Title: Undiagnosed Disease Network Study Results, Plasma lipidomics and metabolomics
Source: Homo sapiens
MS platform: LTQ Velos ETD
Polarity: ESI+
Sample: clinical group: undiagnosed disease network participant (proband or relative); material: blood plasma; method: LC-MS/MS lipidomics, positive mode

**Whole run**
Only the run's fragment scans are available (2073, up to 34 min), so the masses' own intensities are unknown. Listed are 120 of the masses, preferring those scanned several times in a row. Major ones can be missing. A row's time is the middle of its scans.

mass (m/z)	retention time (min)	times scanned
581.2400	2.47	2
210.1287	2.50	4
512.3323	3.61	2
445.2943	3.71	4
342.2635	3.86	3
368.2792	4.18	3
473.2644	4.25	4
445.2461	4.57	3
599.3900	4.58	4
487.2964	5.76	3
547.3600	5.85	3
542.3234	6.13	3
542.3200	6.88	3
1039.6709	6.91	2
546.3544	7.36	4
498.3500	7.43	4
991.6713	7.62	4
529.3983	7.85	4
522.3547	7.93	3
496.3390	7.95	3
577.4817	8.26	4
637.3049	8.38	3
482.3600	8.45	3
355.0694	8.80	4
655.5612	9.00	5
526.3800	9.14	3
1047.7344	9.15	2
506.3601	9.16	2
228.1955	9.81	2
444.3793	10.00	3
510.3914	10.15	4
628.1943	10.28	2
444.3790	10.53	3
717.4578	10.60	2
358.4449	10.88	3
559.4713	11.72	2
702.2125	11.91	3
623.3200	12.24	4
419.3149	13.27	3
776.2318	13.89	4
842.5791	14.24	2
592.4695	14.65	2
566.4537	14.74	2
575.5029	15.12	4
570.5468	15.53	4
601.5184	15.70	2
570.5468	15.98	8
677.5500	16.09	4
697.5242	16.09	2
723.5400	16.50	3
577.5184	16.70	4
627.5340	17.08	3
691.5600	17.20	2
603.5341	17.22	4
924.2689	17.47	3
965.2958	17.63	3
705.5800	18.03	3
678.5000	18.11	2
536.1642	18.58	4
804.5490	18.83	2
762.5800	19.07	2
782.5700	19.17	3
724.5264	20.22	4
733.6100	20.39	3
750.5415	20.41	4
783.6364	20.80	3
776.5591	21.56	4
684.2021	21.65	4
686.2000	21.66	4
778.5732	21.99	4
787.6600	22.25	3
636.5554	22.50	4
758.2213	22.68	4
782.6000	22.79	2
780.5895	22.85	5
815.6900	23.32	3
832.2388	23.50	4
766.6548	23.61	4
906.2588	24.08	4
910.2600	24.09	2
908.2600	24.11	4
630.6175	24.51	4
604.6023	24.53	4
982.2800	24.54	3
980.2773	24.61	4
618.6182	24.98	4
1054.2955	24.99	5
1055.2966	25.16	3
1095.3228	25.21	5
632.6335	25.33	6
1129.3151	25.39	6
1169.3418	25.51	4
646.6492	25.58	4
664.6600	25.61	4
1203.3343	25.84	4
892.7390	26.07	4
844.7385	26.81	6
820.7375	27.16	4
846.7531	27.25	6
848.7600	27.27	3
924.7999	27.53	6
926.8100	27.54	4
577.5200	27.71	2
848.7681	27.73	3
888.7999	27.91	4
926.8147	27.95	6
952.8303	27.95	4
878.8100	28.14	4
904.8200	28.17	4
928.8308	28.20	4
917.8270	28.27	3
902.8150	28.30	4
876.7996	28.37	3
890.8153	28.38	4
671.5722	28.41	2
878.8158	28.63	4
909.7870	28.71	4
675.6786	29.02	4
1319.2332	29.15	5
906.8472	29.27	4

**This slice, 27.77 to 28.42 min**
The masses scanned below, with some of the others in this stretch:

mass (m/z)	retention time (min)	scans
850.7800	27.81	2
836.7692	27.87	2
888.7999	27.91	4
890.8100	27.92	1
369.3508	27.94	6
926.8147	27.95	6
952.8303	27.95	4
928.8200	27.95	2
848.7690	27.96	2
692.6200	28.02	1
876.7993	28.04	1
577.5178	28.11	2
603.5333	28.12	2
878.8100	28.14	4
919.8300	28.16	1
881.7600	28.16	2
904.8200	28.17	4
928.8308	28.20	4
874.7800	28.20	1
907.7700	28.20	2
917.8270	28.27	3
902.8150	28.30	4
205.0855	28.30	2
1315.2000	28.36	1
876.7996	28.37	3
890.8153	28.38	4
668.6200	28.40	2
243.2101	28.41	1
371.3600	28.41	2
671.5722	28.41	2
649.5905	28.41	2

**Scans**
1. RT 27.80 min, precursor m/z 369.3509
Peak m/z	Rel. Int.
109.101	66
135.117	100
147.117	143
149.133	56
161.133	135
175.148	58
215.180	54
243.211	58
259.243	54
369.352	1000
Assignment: Composition C27H45+; not identified further. Likely class: Steroids and steroid derivatives.
Peaks:
  109.101 = C8H13+
  135.117 = C10H15+
  147.117 = C11H15+
  149.133 = C11H17+
  161.133 = C12H17+
  175.148 = C13H19+
  215.180 = C16H23+
  243.211 = C18H27+
  259.243 = C19H31+
  369.352 = precursor

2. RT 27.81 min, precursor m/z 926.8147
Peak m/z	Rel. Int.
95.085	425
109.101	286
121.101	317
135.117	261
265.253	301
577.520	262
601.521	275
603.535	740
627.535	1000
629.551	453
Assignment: Lipid: TG 56:5 (C59H104O6, [M+NH4]+). Sum composition; the individual chains are not resolved.
Peaks:
  95.085 = C7H11+
  109.101 = C8H13+
  121.101 = C9H13+
  135.117 = C10H15+
  265.253 = C18H33O+
  577.520 = C37H69O4+
  601.521 = C39H69O4+
  603.535 = C39H71O4+
  627.535 = C41H71O4+
  629.551 = C41H73O4+

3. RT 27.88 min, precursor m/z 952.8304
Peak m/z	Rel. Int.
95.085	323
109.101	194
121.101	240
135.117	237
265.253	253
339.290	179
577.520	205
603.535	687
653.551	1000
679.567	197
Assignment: [M+NH4]+ of TG 58:6, C61H106O6 (rule-based lipid annotation). Sum composition; the individual chains are not resolved.
Peaks:
  95.085 = C7H11+
  109.101 = C8H13+
  121.101 = C9H13+
  135.117 = C10H15+
  265.253 = C18H33O+
  339.290 = C21H39O3+
  577.520 = C37H69O4+
  603.535 = C39H71O4+
  653.551 = C43H73O4+
  679.567 = C45H75O4+

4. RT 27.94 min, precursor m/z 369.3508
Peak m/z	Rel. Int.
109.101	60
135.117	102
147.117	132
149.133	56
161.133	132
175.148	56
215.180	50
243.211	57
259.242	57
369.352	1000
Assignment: Composition C27H45+; not identified further. Likely class: Steroids and steroid derivatives.
Peaks:
  109.101 = C8H13+
  135.117 = C10H15+
  147.117 = C11H15+
  149.133 = C11H17+
  161.133 = C12H17+
  175.148 = C13H19+
  215.180 = C16H23+
  243.211 = C18H27+
  259.242 = C19H31+
  369.352 = precursor

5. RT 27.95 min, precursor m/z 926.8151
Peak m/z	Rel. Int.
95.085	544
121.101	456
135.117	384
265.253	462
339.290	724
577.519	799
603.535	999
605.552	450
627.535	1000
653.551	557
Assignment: Level 3: TG 56:5 | C59H104O6 | [M+NH4]+.
Peaks:
  95.085 = C7H11+
  121.101 = C9H13+
  135.117 = C10H15+
  265.253 = C18H33O+
  339.290 = C21H39O3+
  577.519 = C37H69O4+
  603.535 = C39H71O4+
  605.552 = C39H73O4+
  627.535 = C41H71O4+
  653.551 = C43H73O4+

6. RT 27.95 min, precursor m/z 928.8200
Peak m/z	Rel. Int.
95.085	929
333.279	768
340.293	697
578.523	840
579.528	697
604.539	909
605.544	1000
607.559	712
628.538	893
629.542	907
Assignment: Ion formula probably C59H108NO6+. What was isolated is the M+2 isotope of that ion.

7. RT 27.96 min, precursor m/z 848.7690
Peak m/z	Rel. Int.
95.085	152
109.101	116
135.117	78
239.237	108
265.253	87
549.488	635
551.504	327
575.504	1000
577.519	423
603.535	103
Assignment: [M+NH4]+ of TG 50:2, C53H98O6 (rule-based lipid annotation). Only the total of carbons and double bonds is known.
Peaks:
  95.085 = C7H11+
  109.101 = C8H13+
  135.117 = C10H15+
  239.237 = C16H31O+
  265.253 = C18H33O+
  549.488 = C35H65O4+
  551.504 = C35H67O4+
  575.504 = C37H67O4+
  577.519 = C37H69O4+
  603.535 = C39H71O4+

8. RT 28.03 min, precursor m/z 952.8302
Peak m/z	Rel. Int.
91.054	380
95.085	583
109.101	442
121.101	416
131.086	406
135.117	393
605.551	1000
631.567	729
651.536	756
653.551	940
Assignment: Composition C61H110NO6+; not identified further. Likely class: Glycerolipids.
Peaks:
  91.054 = C7H7+
  95.085 = C7H11+
  109.101 = C8H13+
  121.101 = C9H13+
  131.086 = C10H11+
  135.117 = C10H15+
  605.551 = C39H73O4+
  631.567 = C41H75O4+
  651.536 = C43H71O4+
  653.551 = C43H73O4+

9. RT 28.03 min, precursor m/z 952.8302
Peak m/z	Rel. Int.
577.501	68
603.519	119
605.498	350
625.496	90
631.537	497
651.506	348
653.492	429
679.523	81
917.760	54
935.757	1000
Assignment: Ion formula probably C61H110NO6+. Much of the strong signal is not assigned to this ion.

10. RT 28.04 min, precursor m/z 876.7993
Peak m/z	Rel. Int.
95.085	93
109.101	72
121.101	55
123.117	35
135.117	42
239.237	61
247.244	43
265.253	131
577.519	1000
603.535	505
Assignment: [M+NH4]+ of TG 52:2, C55H102O6 (rule-based lipid annotation). Sum composition; the individual chains are not resolved.
Peaks:
  95.085 = C7H11+
  109.101 = C8H13+
  121.101 = C9H13+
  135.117 = C10H15+
  239.237 = C16H31O+
  265.253 = C18H33O+
  577.519 = C37H69O4+
  603.535 = C39H71O4+

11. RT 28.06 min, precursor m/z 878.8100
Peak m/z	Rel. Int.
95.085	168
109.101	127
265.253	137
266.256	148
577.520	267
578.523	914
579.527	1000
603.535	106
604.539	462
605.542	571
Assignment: Low-mass fragments fit 109.101 C8H13+, 95.085 C7H11+. No formula scored well. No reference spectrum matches.

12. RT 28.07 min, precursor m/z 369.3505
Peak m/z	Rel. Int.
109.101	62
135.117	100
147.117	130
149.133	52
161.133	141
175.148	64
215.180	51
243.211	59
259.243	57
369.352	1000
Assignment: Composition C27H45+; not identified further. Likely class: Steroids and steroid derivatives.
Peaks:
  109.101 = C8H13+
  135.117 = C10H15+
  147.117 = C11H15+
  149.133 = C11H17+
  161.133 = C12H17+
  175.148 = C13H19+
  215.180 = C16H23+
  243.211 = C18H27+
  259.243 = C19H31+
  369.352 = precursor

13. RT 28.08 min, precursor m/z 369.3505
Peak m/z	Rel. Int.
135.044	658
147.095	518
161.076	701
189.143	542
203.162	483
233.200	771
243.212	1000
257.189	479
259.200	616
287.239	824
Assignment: Ion formula probably C27H45+. This scan alone may not settle the call. Much of the strong signal is not assigned to this ion.

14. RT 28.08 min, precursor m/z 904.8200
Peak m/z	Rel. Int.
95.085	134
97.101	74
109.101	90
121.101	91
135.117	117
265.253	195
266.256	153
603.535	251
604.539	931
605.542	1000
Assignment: Ion formula probably C57H108NO6+. What was isolated is the M+2 isotope of that ion.

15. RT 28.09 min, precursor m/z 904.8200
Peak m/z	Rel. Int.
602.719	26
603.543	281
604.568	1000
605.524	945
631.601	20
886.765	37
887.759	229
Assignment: Ion formula probably C57H108NO6+. What was isolated is the M+2 isotope of that ion.

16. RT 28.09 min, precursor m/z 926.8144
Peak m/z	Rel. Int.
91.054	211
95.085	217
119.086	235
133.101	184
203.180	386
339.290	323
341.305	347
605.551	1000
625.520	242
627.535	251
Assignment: triacylglycerol; TG 56:5; C59H104O6; [M+NH4]+. Sum composition; the individual chains are not resolved.
Peaks:
  91.054 = C7H7+
  95.085 = C7H11+
  119.086 = C9H11+
  133.101 = C10H13+
  203.180 = C15H23+
  339.290 = C21H39O3+
  341.305 = C21H41O3+
  605.551 = C39H73O4+
  625.520 = C41H69O4+
  627.535 = C41H71O4+

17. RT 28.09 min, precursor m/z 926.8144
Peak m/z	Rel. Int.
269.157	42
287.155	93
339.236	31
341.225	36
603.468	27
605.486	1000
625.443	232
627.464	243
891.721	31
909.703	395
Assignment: Ion formula probably C59H108NO6+. Much of the strong signal is not assigned to this ion.

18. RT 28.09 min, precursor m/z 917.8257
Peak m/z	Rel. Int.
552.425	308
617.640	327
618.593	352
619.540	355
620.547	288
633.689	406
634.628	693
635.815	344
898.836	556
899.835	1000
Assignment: Ion formula probably C57H109N2O6+. This scan alone may not settle the call.

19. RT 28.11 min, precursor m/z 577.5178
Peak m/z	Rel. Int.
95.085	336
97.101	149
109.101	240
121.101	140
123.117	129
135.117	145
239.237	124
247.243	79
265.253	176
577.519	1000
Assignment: Composition C37H69O4+; not identified further. Likely class: Glycerolipids.
Peaks:
  95.085 = C7H11+
  97.101 = C7H13+
  109.101 = C8H13+
  121.101 = C9H13+
  123.117 = C9H15+
  135.117 = C10H15+
  239.237 = C16H31O+
  247.243 = C18H31+
  265.253 = C18H33O+
  577.519 = precursor

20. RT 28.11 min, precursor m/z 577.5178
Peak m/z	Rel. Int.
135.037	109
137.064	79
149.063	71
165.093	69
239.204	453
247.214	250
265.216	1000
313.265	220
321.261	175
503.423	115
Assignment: Ion formula probably C37H69O4+. This scan alone may not settle the call.

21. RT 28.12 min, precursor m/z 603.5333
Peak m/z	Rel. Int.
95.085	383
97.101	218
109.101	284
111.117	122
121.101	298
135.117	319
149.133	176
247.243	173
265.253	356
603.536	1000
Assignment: Composition C39H71O4+; not identified further. Likely class: Glycerolipids.
Peaks:
  95.085 = C7H11+
  97.101 = C7H13+
  109.101 = C8H13+
  111.117 = C8H15+
  121.101 = C9H13+
  135.117 = C10H15+
  149.133 = C11H17+
  247.243 = C18H31+
  265.253 = C18H33O+
  603.536 = precursor

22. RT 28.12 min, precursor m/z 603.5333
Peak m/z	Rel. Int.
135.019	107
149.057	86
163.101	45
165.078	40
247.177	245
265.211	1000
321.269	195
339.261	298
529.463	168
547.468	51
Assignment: Composition C39H71O4+; not identified further. This scan alone may not settle the call. Much of the strong signal is not assigned to this ion.

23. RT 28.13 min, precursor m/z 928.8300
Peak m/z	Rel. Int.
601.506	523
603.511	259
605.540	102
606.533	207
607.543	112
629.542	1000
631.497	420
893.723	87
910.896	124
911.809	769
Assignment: Composition C59H110NO6+; not identified further.

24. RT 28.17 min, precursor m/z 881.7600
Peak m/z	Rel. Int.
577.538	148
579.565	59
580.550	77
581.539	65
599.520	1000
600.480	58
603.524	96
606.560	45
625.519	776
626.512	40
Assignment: Ion formula probably C57H101O6+. This scan alone may not settle the call.

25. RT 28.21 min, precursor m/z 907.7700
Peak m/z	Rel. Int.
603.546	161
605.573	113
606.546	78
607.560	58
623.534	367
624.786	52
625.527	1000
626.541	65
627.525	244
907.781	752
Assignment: Composition C57H104NaO6+; not identified further. This scan alone may not settle the call.

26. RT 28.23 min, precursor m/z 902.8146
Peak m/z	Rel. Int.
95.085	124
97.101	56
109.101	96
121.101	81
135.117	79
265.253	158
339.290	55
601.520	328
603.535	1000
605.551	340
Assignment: Lipid: TG 54:3 (C57H104O6, [M+NH4]+). Only the total of carbons and double bonds is known.
Peaks:
  95.085 = C7H11+
  97.101 = C7H13+
  109.101 = C8H13+
  121.101 = C9H13+
  135.117 = C10H15+
  265.253 = C18H33O+
  339.290 = C21H39O3+
  601.520 = C39H69O4+
  603.535 = C39H71O4+
  605.551 = C39H73O4+

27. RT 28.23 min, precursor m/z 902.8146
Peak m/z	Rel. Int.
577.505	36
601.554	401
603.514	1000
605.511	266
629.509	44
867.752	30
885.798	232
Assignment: Composition C57H108NO6+; not identified further. This scan alone may not settle the call. Much of the strong signal is not assigned to this ion.

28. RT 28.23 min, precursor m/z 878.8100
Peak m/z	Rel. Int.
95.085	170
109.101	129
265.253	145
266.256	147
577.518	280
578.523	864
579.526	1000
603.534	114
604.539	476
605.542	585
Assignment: Ion formula probably C55H106NO6+. What was isolated is the M+2 isotope of that ion.

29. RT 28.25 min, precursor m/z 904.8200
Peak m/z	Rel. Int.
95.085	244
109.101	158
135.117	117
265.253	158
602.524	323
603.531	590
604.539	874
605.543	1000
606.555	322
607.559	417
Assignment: Ion formula probably C57H108NO6+. What was isolated is the M+2 isotope of that ion.

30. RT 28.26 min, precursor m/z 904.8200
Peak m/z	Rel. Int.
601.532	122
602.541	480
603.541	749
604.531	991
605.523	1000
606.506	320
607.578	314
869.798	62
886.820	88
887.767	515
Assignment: Ion formula probably C57H108NO6+. What was isolated is the M+2 isotope of that ion.

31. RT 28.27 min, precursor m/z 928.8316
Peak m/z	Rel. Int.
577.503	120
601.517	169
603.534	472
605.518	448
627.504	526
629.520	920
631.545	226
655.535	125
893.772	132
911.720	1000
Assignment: Composition C59H110NO6+; not identified further. Much of the strong signal is not assigned to this ion.

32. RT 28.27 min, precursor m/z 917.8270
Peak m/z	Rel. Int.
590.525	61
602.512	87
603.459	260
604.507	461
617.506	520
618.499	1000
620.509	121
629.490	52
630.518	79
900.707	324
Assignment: Ion formula probably C57H109N2O6+. Another ion of the same compound would help confirm this.
Peaks:
  604.507 = C38H68O5+•
  618.499 = C37H66N2O5+•

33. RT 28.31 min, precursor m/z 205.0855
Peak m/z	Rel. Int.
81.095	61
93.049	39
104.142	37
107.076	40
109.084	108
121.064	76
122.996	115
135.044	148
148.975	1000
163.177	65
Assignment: Composition C12H13O3+; not identified further. This scan alone may not settle the call. Much of the strong signal is not assigned to this ion.

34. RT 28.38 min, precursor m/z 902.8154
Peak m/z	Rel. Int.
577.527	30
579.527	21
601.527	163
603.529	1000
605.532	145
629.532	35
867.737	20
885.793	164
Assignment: Composition C57H108NO6+; not identified further. Much of the strong signal is not assigned to this ion.

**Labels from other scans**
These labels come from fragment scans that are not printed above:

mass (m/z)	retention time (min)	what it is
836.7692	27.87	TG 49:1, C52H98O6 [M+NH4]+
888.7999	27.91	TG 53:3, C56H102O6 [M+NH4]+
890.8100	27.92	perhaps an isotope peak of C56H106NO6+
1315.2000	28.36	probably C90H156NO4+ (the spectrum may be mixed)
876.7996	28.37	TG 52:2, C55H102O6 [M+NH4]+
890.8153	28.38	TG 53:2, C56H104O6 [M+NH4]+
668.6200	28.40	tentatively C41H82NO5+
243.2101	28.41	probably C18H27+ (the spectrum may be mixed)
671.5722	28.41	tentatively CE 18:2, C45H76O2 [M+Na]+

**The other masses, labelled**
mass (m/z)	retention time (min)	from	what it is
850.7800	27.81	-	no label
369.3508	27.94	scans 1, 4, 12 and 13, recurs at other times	C27H45+ (perhaps background, or a peak's tail)
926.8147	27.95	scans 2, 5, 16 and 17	TG 56:5, C59H104O6 [M+NH4]+
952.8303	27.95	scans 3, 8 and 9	TG 58:6, C61H106O6 [M+NH4]+
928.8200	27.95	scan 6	perhaps an isotope peak of C59H108NO6+
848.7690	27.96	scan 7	TG 50:2, C53H98O6 [M+NH4]+
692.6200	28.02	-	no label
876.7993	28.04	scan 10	TG 52:2, C55H102O6 [M+NH4]+
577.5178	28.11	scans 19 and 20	C37H69O4+
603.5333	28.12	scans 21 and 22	C39H71O4+
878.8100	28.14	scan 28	perhaps an isotope peak of C55H106NO6+
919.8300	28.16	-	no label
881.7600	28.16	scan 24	tentatively C57H101O6+
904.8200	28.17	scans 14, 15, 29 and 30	perhaps an isotope peak of C57H108NO6+
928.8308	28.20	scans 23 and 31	probably C59H110NO6+
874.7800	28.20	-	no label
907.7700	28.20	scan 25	probably C57H104NaO6+
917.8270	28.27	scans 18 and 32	tentatively C57H109N2O6+
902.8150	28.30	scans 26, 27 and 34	TG 54:3, C57H104O6 [M+NH4]+
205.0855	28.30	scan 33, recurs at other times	probably C12H13O3+ (the spectrum may be mixed) (perhaps background, or a peak's tail)
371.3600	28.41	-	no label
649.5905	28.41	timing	probably [M+H]+ of the molecule that gives 671.5722 (tentatively CE 18:2)

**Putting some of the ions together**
- At 28.41 min, 2 masses probably come from one molecule, tentatively CE 18:2 (C45H76O2): 671.5722 [M+Na]+ and 649.5905 [M+H]+.